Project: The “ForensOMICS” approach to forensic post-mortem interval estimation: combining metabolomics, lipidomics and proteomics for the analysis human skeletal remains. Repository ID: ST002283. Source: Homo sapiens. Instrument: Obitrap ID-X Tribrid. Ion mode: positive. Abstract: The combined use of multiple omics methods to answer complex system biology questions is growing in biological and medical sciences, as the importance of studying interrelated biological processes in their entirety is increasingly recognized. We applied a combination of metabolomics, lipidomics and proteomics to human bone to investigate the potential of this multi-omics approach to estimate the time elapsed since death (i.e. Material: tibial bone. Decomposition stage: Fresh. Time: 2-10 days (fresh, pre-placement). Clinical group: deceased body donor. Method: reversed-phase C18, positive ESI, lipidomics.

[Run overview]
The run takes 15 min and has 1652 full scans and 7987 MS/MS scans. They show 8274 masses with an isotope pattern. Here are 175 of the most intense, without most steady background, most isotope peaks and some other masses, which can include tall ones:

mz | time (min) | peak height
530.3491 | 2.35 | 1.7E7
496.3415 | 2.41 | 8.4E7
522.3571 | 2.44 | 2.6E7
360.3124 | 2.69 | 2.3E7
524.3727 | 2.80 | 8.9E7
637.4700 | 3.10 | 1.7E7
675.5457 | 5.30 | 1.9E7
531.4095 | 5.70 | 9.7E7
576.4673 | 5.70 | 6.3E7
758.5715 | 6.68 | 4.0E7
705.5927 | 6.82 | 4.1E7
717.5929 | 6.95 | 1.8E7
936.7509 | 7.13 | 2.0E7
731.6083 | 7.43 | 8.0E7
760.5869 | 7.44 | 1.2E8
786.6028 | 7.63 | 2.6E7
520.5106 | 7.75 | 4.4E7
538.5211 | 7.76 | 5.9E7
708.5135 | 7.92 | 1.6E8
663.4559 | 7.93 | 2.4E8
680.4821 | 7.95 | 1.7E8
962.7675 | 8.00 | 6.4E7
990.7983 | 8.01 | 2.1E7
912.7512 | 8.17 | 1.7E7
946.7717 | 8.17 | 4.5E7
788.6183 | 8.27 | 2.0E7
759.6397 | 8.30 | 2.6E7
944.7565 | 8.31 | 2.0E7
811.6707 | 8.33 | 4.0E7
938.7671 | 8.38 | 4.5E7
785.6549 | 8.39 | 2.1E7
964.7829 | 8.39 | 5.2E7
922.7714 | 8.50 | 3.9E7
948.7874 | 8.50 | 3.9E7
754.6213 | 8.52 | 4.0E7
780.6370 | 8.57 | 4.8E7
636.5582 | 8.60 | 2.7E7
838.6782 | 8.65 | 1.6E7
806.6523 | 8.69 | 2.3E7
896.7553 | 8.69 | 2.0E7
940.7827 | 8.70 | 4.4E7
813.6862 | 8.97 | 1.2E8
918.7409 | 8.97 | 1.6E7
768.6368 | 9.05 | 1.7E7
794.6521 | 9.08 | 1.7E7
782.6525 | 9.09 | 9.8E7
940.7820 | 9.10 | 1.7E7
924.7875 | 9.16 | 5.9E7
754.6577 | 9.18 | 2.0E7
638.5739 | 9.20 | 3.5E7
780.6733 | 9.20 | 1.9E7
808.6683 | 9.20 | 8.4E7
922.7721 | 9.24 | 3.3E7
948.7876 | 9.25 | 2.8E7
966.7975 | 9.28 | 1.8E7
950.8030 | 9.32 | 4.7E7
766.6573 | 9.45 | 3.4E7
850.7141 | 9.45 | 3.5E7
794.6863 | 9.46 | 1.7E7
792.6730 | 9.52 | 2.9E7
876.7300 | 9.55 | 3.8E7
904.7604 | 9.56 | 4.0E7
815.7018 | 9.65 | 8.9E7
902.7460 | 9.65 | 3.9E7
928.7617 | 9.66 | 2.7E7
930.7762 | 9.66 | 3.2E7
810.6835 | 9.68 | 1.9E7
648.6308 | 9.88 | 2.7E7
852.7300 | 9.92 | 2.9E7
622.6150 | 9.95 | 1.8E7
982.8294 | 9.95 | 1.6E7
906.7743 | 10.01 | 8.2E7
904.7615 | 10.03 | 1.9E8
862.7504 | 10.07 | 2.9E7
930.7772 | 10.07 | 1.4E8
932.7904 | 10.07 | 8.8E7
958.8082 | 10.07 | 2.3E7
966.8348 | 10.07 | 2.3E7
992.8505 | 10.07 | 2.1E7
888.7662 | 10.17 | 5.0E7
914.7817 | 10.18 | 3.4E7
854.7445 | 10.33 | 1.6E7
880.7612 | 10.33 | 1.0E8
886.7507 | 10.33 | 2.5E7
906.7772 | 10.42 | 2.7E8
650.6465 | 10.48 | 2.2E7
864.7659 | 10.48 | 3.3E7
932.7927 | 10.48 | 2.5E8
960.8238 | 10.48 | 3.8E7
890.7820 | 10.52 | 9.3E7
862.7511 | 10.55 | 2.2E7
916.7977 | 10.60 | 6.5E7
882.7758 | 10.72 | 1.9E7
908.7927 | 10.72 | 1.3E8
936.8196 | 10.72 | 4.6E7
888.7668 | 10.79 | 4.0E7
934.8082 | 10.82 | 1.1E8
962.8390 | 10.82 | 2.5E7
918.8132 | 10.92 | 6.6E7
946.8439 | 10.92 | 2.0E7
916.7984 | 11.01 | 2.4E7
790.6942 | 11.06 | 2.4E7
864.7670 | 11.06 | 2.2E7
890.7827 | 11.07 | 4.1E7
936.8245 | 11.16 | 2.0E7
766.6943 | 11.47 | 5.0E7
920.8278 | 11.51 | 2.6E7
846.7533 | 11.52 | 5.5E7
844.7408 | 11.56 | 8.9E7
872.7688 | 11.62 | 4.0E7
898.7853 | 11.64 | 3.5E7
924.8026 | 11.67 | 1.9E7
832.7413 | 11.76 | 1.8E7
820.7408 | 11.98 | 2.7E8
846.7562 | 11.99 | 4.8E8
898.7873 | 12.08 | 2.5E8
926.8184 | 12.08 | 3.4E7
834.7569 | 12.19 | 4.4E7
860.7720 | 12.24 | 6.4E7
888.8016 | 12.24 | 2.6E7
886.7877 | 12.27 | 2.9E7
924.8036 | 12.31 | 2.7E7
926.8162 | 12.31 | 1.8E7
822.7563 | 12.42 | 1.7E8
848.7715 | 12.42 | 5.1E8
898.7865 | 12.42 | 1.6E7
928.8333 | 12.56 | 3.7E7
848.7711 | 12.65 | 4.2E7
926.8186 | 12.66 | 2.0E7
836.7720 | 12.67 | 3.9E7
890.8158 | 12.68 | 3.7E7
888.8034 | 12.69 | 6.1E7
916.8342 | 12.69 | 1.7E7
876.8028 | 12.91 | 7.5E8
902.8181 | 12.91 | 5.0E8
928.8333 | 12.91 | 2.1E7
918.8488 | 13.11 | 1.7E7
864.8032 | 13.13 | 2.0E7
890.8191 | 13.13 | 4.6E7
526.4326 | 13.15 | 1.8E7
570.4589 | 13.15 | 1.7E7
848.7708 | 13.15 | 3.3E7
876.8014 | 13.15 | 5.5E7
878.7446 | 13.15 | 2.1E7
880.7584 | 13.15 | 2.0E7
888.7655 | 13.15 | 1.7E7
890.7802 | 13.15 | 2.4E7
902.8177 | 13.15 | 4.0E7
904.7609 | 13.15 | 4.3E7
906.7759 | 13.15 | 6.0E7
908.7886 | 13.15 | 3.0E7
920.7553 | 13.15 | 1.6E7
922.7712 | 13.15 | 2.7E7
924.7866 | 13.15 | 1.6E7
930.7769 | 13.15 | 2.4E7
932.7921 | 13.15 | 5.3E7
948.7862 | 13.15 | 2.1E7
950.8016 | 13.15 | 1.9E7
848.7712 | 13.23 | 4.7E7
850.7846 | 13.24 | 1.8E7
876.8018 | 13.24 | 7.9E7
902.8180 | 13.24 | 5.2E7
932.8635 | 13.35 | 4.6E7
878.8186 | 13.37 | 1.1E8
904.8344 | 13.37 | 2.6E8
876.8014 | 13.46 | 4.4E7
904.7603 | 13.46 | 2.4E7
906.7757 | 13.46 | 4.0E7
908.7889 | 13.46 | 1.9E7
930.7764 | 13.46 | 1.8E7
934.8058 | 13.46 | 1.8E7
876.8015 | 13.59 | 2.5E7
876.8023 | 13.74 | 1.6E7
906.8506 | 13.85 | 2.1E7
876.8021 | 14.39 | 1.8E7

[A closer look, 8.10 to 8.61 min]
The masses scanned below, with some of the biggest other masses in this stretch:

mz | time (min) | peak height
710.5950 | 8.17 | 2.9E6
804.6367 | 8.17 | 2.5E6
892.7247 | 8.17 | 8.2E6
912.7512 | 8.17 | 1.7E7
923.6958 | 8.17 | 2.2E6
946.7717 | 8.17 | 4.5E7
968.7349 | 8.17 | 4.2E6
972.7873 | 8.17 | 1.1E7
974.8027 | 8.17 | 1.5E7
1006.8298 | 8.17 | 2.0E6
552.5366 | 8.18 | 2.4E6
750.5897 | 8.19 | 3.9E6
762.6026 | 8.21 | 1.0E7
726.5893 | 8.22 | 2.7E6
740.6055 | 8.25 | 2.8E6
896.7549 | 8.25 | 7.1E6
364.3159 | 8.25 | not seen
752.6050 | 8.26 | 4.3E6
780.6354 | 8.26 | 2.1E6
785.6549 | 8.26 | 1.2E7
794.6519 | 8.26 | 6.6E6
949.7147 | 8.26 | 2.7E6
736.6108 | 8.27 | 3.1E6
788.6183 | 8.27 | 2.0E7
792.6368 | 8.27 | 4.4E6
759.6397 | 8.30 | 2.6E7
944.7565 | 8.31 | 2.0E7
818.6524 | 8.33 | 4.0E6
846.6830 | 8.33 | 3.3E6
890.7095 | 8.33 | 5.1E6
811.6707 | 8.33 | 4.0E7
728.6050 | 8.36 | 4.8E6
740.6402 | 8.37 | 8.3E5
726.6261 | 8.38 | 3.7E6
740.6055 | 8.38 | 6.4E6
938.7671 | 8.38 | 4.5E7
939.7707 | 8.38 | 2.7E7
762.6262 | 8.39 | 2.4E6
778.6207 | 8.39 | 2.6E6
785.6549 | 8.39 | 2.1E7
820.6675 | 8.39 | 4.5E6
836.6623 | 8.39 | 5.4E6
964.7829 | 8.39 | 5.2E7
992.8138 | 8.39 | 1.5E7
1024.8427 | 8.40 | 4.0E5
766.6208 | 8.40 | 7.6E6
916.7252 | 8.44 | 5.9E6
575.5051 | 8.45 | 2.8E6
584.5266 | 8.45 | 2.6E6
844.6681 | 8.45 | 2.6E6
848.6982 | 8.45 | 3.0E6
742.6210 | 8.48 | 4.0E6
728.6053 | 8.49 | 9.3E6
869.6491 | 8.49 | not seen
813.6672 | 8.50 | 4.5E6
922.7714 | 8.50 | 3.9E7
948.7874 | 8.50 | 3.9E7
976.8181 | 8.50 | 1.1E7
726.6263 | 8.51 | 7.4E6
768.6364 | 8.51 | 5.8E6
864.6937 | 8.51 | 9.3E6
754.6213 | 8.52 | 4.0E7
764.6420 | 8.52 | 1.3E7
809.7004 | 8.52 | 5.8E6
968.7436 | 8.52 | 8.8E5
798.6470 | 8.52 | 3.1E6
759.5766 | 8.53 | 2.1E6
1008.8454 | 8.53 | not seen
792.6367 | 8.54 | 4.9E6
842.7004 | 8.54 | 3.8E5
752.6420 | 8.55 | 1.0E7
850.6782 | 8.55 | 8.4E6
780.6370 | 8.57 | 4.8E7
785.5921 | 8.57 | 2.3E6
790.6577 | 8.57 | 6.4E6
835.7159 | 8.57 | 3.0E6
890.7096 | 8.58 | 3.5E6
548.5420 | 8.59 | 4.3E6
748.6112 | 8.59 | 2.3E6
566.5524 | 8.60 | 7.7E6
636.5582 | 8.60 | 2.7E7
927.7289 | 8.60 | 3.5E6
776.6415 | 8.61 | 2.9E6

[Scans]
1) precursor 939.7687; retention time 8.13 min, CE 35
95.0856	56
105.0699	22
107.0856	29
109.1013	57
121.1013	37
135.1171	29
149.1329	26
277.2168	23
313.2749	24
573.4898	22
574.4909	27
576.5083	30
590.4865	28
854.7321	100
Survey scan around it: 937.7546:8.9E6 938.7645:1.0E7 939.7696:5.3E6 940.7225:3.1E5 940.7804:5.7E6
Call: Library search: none. Formula: undetermined. By mass alone: 149.1329 C11H17+, 109.1013 C8H13+, 107.0856 C8H11+, 105.0699 C8H9+, 95.0856 C7H11+.

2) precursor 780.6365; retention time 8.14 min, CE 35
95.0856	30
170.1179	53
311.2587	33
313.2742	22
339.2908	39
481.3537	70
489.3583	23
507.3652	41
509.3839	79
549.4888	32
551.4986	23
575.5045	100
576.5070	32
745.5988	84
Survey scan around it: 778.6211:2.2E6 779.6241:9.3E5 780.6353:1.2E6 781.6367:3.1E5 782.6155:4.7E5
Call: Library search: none. Formula: undetermined. Precursor loses H2O + NH3 to 745.5988. By mass alone: 170.1179 C9H16NO2+, 95.0856 C7H11+.

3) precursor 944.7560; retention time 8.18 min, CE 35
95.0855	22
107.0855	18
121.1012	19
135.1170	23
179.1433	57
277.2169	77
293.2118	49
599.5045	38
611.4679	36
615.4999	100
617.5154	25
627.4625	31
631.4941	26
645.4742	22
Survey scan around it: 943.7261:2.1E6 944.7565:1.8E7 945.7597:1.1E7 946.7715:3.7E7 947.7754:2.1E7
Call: Tentative composition C57H102NO9+.
Annotated peaks: 95.0855: C7H11+; 107.0855: C8H11+; 179.1433: C12H19O+; 277.2169: C18H29O2+; 293.2118: C18H29O3+; 599.5045: C39H67O4+; 611.4679: C39H63O5+; 615.4999: C39H67O5+; 617.5154: C39H69O5+; 627.4625: C39H63O6+; 631.4941: C39H67O6+; 645.4742: C39H65O7+

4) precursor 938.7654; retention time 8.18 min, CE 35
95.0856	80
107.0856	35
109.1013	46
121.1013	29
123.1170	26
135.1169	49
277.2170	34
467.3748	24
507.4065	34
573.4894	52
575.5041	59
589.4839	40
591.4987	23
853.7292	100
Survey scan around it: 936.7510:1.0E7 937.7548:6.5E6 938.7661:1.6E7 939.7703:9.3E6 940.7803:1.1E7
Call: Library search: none. Formula: undetermined. By mass alone: 123.1170 C9H15+, 109.1013 C8H13+, 107.0856 C8H11+, 95.0856 C7H11+.

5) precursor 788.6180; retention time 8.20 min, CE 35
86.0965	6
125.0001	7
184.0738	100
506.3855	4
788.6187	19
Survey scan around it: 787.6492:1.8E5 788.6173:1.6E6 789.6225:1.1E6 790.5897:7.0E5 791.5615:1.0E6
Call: phosphatidylcholine; PC 36:1; C44H86NO8P; [M+H]+.
Annotated peaks: 86.0965: C5H12N+; 125.0001: C2H6O4P+; 184.0738: C5H15NO4P+; 788.6187: C44H87NO8P+ precursor

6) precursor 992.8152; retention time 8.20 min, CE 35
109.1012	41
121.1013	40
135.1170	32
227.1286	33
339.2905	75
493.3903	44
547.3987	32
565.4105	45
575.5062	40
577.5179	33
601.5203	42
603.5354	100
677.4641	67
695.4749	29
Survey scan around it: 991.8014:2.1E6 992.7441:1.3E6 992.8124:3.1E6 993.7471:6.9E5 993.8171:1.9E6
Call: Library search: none. Formula: undetermined. By mass alone: 109.1012 C8H13+.

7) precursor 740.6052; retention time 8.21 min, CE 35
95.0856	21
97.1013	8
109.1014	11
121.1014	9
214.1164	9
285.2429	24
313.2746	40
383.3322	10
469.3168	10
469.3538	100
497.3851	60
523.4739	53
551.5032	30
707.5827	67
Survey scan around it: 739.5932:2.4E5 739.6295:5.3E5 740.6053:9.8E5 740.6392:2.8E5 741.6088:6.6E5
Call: Tentative composition C43H82NO8+.
Annotated peaks: 95.0856: C7H11+; 97.1013: C7H13+; 109.1014: C8H13+; 285.2429: C17H33O3+; 313.2746: C19H37O3+; 383.3322: C27H43O+; 469.3168: C26H45O7+; 469.3538: C27H49O6+; 497.3851: C29H53O6+; 523.4739: C33H63O4+; 551.5032: C35H67O4+

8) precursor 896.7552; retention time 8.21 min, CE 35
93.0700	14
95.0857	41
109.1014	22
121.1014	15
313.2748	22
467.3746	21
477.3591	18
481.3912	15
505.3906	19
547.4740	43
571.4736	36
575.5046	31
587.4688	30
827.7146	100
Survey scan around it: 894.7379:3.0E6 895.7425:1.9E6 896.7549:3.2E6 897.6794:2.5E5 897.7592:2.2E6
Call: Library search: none. Formula: undetermined. By mass alone: 109.1014 C8H13+, 95.0857 C7H11+, 93.0700 C7H9+.

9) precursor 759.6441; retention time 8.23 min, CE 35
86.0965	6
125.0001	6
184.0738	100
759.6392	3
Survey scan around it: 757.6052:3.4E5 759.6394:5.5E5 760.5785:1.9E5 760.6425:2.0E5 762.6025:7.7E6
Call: C43H88N2O6P+; most likely C43H87N2O6P as [M+H]+. No structure assigned. Confidence 0.97. Likely class: Sphingolipids.
Annotated peaks: 86.0965: C5H12N+; 125.0001: C2H6O4P+; 184.0738: C5H15NO4P+; 759.6392: C43H88N2O6P+ precursor

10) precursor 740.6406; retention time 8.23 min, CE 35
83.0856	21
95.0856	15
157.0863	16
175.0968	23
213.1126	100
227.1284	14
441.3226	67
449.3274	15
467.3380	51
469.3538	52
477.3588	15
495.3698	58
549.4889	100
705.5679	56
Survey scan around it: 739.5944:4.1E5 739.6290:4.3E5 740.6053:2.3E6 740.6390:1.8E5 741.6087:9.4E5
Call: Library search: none. Formula: undetermined. By mass alone: 157.0863 C8H13O3+, 95.0856 C7H11+, 83.0856 C6H11+. The spectrum may be mixed.

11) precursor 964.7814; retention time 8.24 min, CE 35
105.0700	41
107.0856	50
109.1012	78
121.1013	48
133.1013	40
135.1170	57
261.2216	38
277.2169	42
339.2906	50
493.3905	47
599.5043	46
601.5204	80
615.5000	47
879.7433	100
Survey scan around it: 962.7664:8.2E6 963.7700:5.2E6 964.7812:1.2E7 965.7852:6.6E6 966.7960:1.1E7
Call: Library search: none. Formula: undetermined. By mass alone: 133.1013 C10H13+, 109.1012 C8H13+, 107.0856 C8H11+, 105.0700 C8H9+.

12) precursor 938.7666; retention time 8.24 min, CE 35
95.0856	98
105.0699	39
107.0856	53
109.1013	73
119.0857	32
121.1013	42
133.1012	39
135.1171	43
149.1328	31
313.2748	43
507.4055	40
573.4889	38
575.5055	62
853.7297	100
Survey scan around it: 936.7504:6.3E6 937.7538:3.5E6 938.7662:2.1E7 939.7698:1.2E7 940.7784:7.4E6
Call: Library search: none. Formula: undetermined. By mass alone: 149.1328 C11H17+, 133.1012 C10H13+, 119.0857 C9H11+, 109.1013 C8H13+, 107.0856 C8H11+, 105.0699 C8H9+, 95.0856 C7H11+.

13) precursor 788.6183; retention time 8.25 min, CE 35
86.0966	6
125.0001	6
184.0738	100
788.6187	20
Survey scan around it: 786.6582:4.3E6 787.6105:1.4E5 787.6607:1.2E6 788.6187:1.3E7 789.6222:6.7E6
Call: Lipid PC 36:1 (C44H86NO8P, [M+H]+); chains and positions are not fixed. Confidence 0.95.
Annotated peaks: 86.0966: C5H12N+; 125.0001: C2H6O4P+; 184.0738: C5H15NO4P+; 788.6187: C44H87NO8P+ precursor

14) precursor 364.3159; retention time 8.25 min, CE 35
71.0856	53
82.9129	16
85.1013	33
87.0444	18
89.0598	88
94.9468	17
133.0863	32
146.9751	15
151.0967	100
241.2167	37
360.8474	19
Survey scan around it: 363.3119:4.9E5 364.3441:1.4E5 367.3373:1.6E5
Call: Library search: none. Formula: undetermined. By mass alone: 151.0967 C6H15O4+, 133.0863 C6H13O3+, 89.0598 C4H9O2+, 87.0444 C4H7O2+, 85.1013 C6H13+, 71.0856 C5H11+.

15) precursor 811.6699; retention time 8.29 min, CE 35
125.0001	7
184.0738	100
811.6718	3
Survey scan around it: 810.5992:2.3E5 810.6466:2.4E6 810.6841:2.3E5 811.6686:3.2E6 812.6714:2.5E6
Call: sphingomyelin; SM 42:3;O2; C47H91N2O6P; [M+H]+.
Annotated peaks: 125.0001: C2H6O4P+; 184.0738: C5H15NO4P+; 811.6718: C47H92N2O6P+ precursor

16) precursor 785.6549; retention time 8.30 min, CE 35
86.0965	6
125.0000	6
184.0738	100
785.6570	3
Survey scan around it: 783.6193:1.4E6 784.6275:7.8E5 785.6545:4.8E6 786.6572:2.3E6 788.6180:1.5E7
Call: Lipid SM 40:2;O2 (C45H89N2O6P, [M+H]+); chains and positions are not fixed. Confidence 0.97.
Annotated peaks: 86.0965: C5H12N+; 125.0000: C2H6O4P+; 184.0738: C5H15NO4P+; 785.6570: C45H90N2O6P+ precursor

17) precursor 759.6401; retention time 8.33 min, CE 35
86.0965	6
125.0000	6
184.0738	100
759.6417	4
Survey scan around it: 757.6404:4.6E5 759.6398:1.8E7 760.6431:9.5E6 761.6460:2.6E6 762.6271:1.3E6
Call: C43H88N2O6P+; most likely C43H87N2O6P as [M+H]+. No structure assigned. Confidence 0.97. Likely class: Sphingolipids.
Annotated peaks: 86.0965: C5H12N+; 125.0000: C2H6O4P+; 184.0738: C5H15NO4P+; 759.6417: C43H88N2O6P+ precursor

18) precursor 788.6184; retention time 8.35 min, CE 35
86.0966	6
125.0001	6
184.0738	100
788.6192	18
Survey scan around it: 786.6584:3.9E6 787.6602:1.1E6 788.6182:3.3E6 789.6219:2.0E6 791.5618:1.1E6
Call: Level 3: PC 36:1 | C44H86NO8P | [M+H]+.
Annotated peaks: 86.0966: C5H12N+; 125.0001: C2H6O4P+; 184.0738: C5H15NO4P+; 788.6192: C44H87NO8P+ precursor

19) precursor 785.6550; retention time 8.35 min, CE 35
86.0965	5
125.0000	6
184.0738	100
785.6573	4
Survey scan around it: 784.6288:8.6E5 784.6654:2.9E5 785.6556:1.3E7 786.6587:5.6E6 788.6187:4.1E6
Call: Lipid SM 40:2;O2 (C45H89N2O6P, [M+H]+); chains and positions are not fixed. Confidence 0.97.
Annotated peaks: 86.0965: C5H12N+; 125.0000: C2H6O4P+; 184.0738: C5H15NO4P+; 785.6573: C45H90N2O6P+ precursor

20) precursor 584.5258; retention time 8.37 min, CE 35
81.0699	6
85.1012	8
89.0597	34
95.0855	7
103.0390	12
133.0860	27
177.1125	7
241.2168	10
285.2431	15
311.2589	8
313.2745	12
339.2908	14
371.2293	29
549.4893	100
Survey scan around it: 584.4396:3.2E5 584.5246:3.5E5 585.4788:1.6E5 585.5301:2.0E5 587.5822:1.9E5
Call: C35H70NO5+; most likely C35H66O5 as [M+NH4]+. No structure assigned. Confidence 0.99. Likely class: Glycerolipids.
Annotated peaks: 81.0699: C6H9+; 85.1012: C6H13+; 95.0855: C7H11+; 103.0390: C4H7O3+; 241.2168: C15H29O2+; 285.2431: C17H33O3+; 311.2589: C19H35O3+; 313.2745: C19H37O3+; 339.2908: C21H39O3+; 549.4893: C35H65O4+

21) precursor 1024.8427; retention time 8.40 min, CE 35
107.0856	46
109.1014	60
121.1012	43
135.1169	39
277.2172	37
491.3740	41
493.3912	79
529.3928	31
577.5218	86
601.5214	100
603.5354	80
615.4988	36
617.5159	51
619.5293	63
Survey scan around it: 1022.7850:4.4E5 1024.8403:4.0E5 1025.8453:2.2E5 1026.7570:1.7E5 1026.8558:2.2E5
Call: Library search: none. Formula: undetermined. By mass alone: 109.1014 C8H13+, 107.0856 C8H11+.

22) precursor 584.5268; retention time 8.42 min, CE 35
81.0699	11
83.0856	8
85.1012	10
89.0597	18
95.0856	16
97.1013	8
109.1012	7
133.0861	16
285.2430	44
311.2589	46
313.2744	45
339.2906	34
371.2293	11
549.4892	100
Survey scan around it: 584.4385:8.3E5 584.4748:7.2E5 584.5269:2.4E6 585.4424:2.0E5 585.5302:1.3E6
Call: diacylglycerol; DG 32:1; C35H66O5; [M+NH4]+.
Annotated peaks: 81.0699: C6H9+; 83.0856: C6H11+; 85.1012: C6H13+; 95.0856: C7H11+; 97.1013: C7H13+; 109.1012: C8H13+; 285.2430: C17H33O3+; 311.2589: C19H35O3+; 313.2744: C19H37O3+; 339.2906: C21H39O3+; 549.4892: C35H65O4+

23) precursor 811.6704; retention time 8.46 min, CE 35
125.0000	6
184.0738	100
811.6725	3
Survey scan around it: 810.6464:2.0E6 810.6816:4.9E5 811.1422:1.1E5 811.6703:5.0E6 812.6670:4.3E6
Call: Level 3: SM 42:3;O2 | C47H91N2O6P | [M+H]+.
Annotated peaks: 125.0000: C2H6O4P+; 184.0738: C5H15NO4P+; 811.6725: C47H92N2O6P+ precursor

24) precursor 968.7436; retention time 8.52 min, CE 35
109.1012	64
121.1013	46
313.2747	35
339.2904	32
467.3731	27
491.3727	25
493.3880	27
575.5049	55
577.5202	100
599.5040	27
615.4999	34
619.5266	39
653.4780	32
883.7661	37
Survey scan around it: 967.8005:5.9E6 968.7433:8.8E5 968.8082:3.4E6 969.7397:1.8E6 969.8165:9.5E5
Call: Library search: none. Formula: undetermined. By mass alone: 109.1012 C8H13+. The spectrum may be mixed.

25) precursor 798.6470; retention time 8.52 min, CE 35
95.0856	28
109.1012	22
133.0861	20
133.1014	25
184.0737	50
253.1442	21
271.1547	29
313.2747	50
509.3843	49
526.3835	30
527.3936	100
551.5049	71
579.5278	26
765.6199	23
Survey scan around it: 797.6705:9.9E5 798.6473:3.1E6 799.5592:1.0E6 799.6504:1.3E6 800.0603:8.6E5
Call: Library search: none. Formula: undetermined. By mass alone: 133.1014 C10H13+, 133.0861 C6H13O3+, 109.1012 C8H13+, 95.0856 C7H11+.

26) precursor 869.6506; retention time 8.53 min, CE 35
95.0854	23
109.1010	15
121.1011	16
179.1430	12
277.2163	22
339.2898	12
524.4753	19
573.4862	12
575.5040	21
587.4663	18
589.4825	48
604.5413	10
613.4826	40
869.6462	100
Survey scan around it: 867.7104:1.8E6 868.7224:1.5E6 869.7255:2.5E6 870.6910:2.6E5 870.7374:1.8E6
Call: C51H90NaO9+; most likely C51H90O9 as [M+Na]+. No structure assigned. Confidence 0.84. Likely class: Glycerolipids.
Annotated peaks: 95.0854: C7H11+; 109.1010: C8H13+; 179.1430: C12H19O+; 277.2163: C18H29O2+; 339.2898: C21H39O3+; 869.6462: C51H90NaO9+ precursor

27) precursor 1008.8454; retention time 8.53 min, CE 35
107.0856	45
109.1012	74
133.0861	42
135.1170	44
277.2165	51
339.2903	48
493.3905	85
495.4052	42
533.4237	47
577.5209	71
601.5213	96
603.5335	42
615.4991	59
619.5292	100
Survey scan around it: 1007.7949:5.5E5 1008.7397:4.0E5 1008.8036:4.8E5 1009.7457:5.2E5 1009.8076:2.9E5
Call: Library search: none. Formula: undetermined. By mass alone: 133.0861 C6H13O3+, 109.1012 C8H13+, 107.0856 C8H11+.

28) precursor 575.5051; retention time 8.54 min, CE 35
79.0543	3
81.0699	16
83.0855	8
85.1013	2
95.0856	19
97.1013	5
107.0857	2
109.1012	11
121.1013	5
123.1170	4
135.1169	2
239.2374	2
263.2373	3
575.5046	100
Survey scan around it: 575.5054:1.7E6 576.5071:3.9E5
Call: Composition C37H67O4+; not identified further. Confidence 0.97. Likely class: Glycerolipids. A better scan would help confirm this.
Annotated peaks: 79.0543: C6H7+; 81.0699: C6H9+; 83.0855: C6H11+; 85.1013: C6H13+; 95.0856: C7H11+; 97.1013: C7H13+; 107.0857: C8H11+; 109.1012: C8H13+; 123.1170: C9H15+; 239.2374: C16H31O+; 263.2373: C18H31O+; 575.5046: C37H67O4+ precursor

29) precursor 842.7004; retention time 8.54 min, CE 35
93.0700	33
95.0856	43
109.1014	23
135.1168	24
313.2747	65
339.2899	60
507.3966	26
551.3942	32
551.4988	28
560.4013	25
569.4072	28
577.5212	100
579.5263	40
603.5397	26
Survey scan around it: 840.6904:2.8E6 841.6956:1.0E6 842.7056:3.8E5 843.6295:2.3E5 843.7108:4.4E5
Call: Tentative composition C49H97NO7P+. A better scan would help confirm this. Confidence 0.71.
Annotated peaks: 93.0700: C7H9+; 95.0856: C7H11+; 109.1014: C8H13+; 313.2747: C19H37O3+; 339.2899: C21H39O3+; 577.5212: C37H69O4+

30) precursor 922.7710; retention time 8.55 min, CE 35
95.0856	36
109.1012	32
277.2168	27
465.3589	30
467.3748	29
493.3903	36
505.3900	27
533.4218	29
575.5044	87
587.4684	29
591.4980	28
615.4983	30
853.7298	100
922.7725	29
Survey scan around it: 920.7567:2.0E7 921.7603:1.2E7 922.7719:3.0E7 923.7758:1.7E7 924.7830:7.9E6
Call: Tentative composition C55H104NO9+. Confidence 0.55.
Annotated peaks: 95.0856: C7H11+; 109.1012: C8H13+; 277.2168: C18H29O2+; 465.3589: C28H49O5+; 467.3748: C28H51O5+; 493.3903: C30H53O5+; 505.3900: C31H53O5+; 533.4218: C33H57O5+; 575.5044: C37H67O4+; 591.4980: C37H67O5+; 922.7725: C55H104NO9+ precursor

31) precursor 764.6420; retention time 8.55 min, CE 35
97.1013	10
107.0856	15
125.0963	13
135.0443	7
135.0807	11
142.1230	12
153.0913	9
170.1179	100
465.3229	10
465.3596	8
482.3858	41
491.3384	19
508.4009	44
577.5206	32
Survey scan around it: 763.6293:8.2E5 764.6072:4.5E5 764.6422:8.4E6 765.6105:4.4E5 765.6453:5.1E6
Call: C46H86NO7+; most likely C46H85NO7 as [M+H]+. No structure assigned. Confidence 0.83. Likely class: Glycerolipids.
Annotated peaks: 97.1013: C7H13+; 107.0856: C8H11+; 125.0963: C8H13O+; 135.0443: C8H7O2+; 135.0807: C9H11O+; 142.1230: C8H16NO+; 153.0913: C9H13O2+; 170.1179: C9H16NO2+; 465.3229: C27H45O6+; 465.3596: C28H49O5+; 482.3858: C28H52NO5+; 508.4009: C30H54NO5+; 577.5206: C37H69O4+
Candidates for C46H85NO7 [M+H]+, with the chance of each: CCCCCCCCC=CCCCCCCCC(=O)OC(COC(=O)CCCCCCCCCCCCCCC)COC(=O)CCCCCCCC(N)=O (in silico): 0.08; CCCCCCCCC=CCCCCCCCC(=O)OCC(COC(=O)CCCCCCCCCCCCCCC)OC(=O)CCCCCCCC(N)=O (in silico): 0.05; CCCCCCCCC=CCCCCCCCC(=O)OCC(COC(=O)CCCCCCCC(N)=O)OC(=O)CCCCCCCCCCCCCCC (in silico): 0.03; not listed: 0.84

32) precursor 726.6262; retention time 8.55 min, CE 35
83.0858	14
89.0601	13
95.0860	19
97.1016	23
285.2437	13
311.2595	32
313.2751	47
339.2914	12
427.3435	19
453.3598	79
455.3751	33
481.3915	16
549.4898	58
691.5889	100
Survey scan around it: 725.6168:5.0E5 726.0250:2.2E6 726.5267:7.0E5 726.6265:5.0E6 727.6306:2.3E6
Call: Tentative composition C43H84NO7+.
Annotated peaks: 83.0858: C6H11+; 95.0860: C7H11+; 97.1016: C7H13+; 285.2437: C17H33O3+; 311.2595: C19H35O3+; 313.2751: C19H37O3+; 339.2914: C24H37N+•; 427.3435: C25H47O5+; 453.3598: C27H49O5+; 455.3751: C27H51O5+; 549.4898: C35H65O4+; 691.5889: C43H79O6+

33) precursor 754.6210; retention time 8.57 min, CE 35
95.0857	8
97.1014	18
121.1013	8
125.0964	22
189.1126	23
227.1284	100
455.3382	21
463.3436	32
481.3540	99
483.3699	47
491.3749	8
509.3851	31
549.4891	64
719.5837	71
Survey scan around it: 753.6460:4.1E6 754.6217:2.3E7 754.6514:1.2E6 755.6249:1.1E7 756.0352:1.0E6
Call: Tentative composition C44H84NO8+.
Annotated peaks: 95.0857: C7H11+; 97.1014: C7H13+; 125.0964: C8H13O+; 189.1126: C9H17O4+; 227.1284: C12H19O4+; 455.3382: C26H47O6+; 481.3540: C28H49O6+; 483.3699: C28H51O6+; 509.3851: C30H53O6+; 549.4891: C35H65O4+; 719.5837: C44H79O7+

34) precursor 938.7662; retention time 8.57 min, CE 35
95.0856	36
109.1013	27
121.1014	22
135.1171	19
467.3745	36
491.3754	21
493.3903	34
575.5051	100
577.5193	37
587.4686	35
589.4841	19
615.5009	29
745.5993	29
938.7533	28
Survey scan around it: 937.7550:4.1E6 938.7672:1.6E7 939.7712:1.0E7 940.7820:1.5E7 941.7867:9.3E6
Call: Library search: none. Formula: undetermined. By mass alone: 109.1013 C8H13+, 95.0856 C7H11+.

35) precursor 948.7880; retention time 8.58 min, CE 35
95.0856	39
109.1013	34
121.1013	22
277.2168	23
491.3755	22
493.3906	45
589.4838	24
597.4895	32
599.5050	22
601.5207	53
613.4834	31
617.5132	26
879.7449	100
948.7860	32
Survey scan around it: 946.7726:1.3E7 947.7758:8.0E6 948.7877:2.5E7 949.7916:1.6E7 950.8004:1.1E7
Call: Tentative composition C57H106NO9+. Confidence 0.69.
Annotated peaks: 95.0856: C7H11+; 109.1013: C8H13+; 277.2168: C18H29O2+; 493.3906: C30H53O5+; 589.4838: C37H65O5+; 599.5050: C39H67O4+; 601.5207: C39H69O4+; 617.5132: C39H69O5+; 948.7860: C57H106NO9+ precursor

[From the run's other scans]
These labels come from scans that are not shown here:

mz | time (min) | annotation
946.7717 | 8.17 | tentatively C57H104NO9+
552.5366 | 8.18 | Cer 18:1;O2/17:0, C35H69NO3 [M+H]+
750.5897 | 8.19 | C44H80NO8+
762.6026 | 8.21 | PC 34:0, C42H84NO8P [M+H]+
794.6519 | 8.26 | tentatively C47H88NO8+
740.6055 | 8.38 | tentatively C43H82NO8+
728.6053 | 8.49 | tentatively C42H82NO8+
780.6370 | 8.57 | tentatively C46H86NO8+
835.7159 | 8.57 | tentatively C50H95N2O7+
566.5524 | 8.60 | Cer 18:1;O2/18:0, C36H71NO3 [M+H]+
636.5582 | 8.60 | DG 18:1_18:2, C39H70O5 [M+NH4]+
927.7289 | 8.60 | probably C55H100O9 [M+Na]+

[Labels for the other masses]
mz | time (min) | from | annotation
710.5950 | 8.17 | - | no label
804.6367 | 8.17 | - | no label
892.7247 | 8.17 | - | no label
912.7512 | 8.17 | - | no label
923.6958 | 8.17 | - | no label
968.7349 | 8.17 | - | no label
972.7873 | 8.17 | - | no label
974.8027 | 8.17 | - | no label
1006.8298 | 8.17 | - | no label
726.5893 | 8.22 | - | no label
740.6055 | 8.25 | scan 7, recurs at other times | tentatively C43H82NO8+ (perhaps background, or a peak's tail)
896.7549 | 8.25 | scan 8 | no label
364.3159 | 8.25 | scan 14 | no label
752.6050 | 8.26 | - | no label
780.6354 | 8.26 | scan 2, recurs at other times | no label (perhaps background, or a peak's tail)
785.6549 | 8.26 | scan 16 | SM 40:2;O2, C45H89N2O6P [M+H]+
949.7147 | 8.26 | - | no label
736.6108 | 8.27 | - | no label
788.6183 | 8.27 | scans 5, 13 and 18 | PC 36:1, C44H86NO8P [M+H]+
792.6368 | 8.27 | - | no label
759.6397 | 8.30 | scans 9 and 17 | probably C43H87N2O6P [M+H]+
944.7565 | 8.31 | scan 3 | tentatively C57H102NO9+
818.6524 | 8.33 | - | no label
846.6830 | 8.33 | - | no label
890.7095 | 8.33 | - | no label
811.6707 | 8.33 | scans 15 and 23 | SM 42:3;O2, C47H91N2O6P [M+H]+
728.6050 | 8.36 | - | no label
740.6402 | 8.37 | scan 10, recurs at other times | no label (perhaps background, or a peak's tail)
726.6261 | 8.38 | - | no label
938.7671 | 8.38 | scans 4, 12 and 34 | no label
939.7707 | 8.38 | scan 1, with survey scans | probably an isotope peak of 938.7671
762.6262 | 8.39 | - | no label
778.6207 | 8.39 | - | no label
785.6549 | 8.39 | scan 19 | SM 40:2;O2, C45H89N2O6P [M+H]+
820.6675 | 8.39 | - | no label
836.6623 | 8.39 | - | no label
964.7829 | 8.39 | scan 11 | no label
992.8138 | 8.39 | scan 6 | no label
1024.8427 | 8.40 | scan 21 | no label
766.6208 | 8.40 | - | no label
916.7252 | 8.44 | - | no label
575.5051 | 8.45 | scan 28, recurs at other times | probably C37H67O4+ (perhaps background, or a peak's tail)
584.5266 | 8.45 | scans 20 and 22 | DG 32:1, C35H66O5 [M+NH4]+
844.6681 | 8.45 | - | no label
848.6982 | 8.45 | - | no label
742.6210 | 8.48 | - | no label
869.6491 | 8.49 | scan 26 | probably C51H90O9 [M+Na]+ (not in the survey scan, so doubtful)
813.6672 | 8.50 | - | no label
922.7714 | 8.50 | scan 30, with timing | probably [M+NH4]+ of the molecule that gives 927.7289 (C55H100O9)
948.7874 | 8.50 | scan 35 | tentatively C57H106NO9+
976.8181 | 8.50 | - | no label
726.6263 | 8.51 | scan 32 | tentatively C43H84NO7+
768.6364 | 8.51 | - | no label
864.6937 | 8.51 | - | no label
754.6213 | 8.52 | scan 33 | tentatively C44H84NO8+
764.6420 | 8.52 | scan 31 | probably C46H85NO7 [M+H]+
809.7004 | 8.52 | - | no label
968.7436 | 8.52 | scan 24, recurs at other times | no label (perhaps background, or a peak's tail)
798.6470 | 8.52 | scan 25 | no label
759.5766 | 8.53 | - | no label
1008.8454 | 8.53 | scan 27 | no label
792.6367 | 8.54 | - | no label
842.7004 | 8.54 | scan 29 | tentatively C49H97NO7P+
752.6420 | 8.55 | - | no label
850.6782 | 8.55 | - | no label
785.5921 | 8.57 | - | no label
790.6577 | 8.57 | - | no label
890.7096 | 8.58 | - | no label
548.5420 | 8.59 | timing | probably [M+H-H2O]+ of the molecule that gives 566.5524 (Cer 18:1;O2/18:0)
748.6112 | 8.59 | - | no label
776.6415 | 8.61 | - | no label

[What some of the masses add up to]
- At 8.60 min, 2 masses probably come from one molecule, Cer 18:1;O2/18:0 (C36H71NO3): 566.5524 [M+H]+ and 548.5420 [M+H-H2O]+.
- At 8.60 min, 2 masses probably come from one molecule, C55H100O9: 927.7289 [M+Na]+ and 922.7714 [M+NH4]+.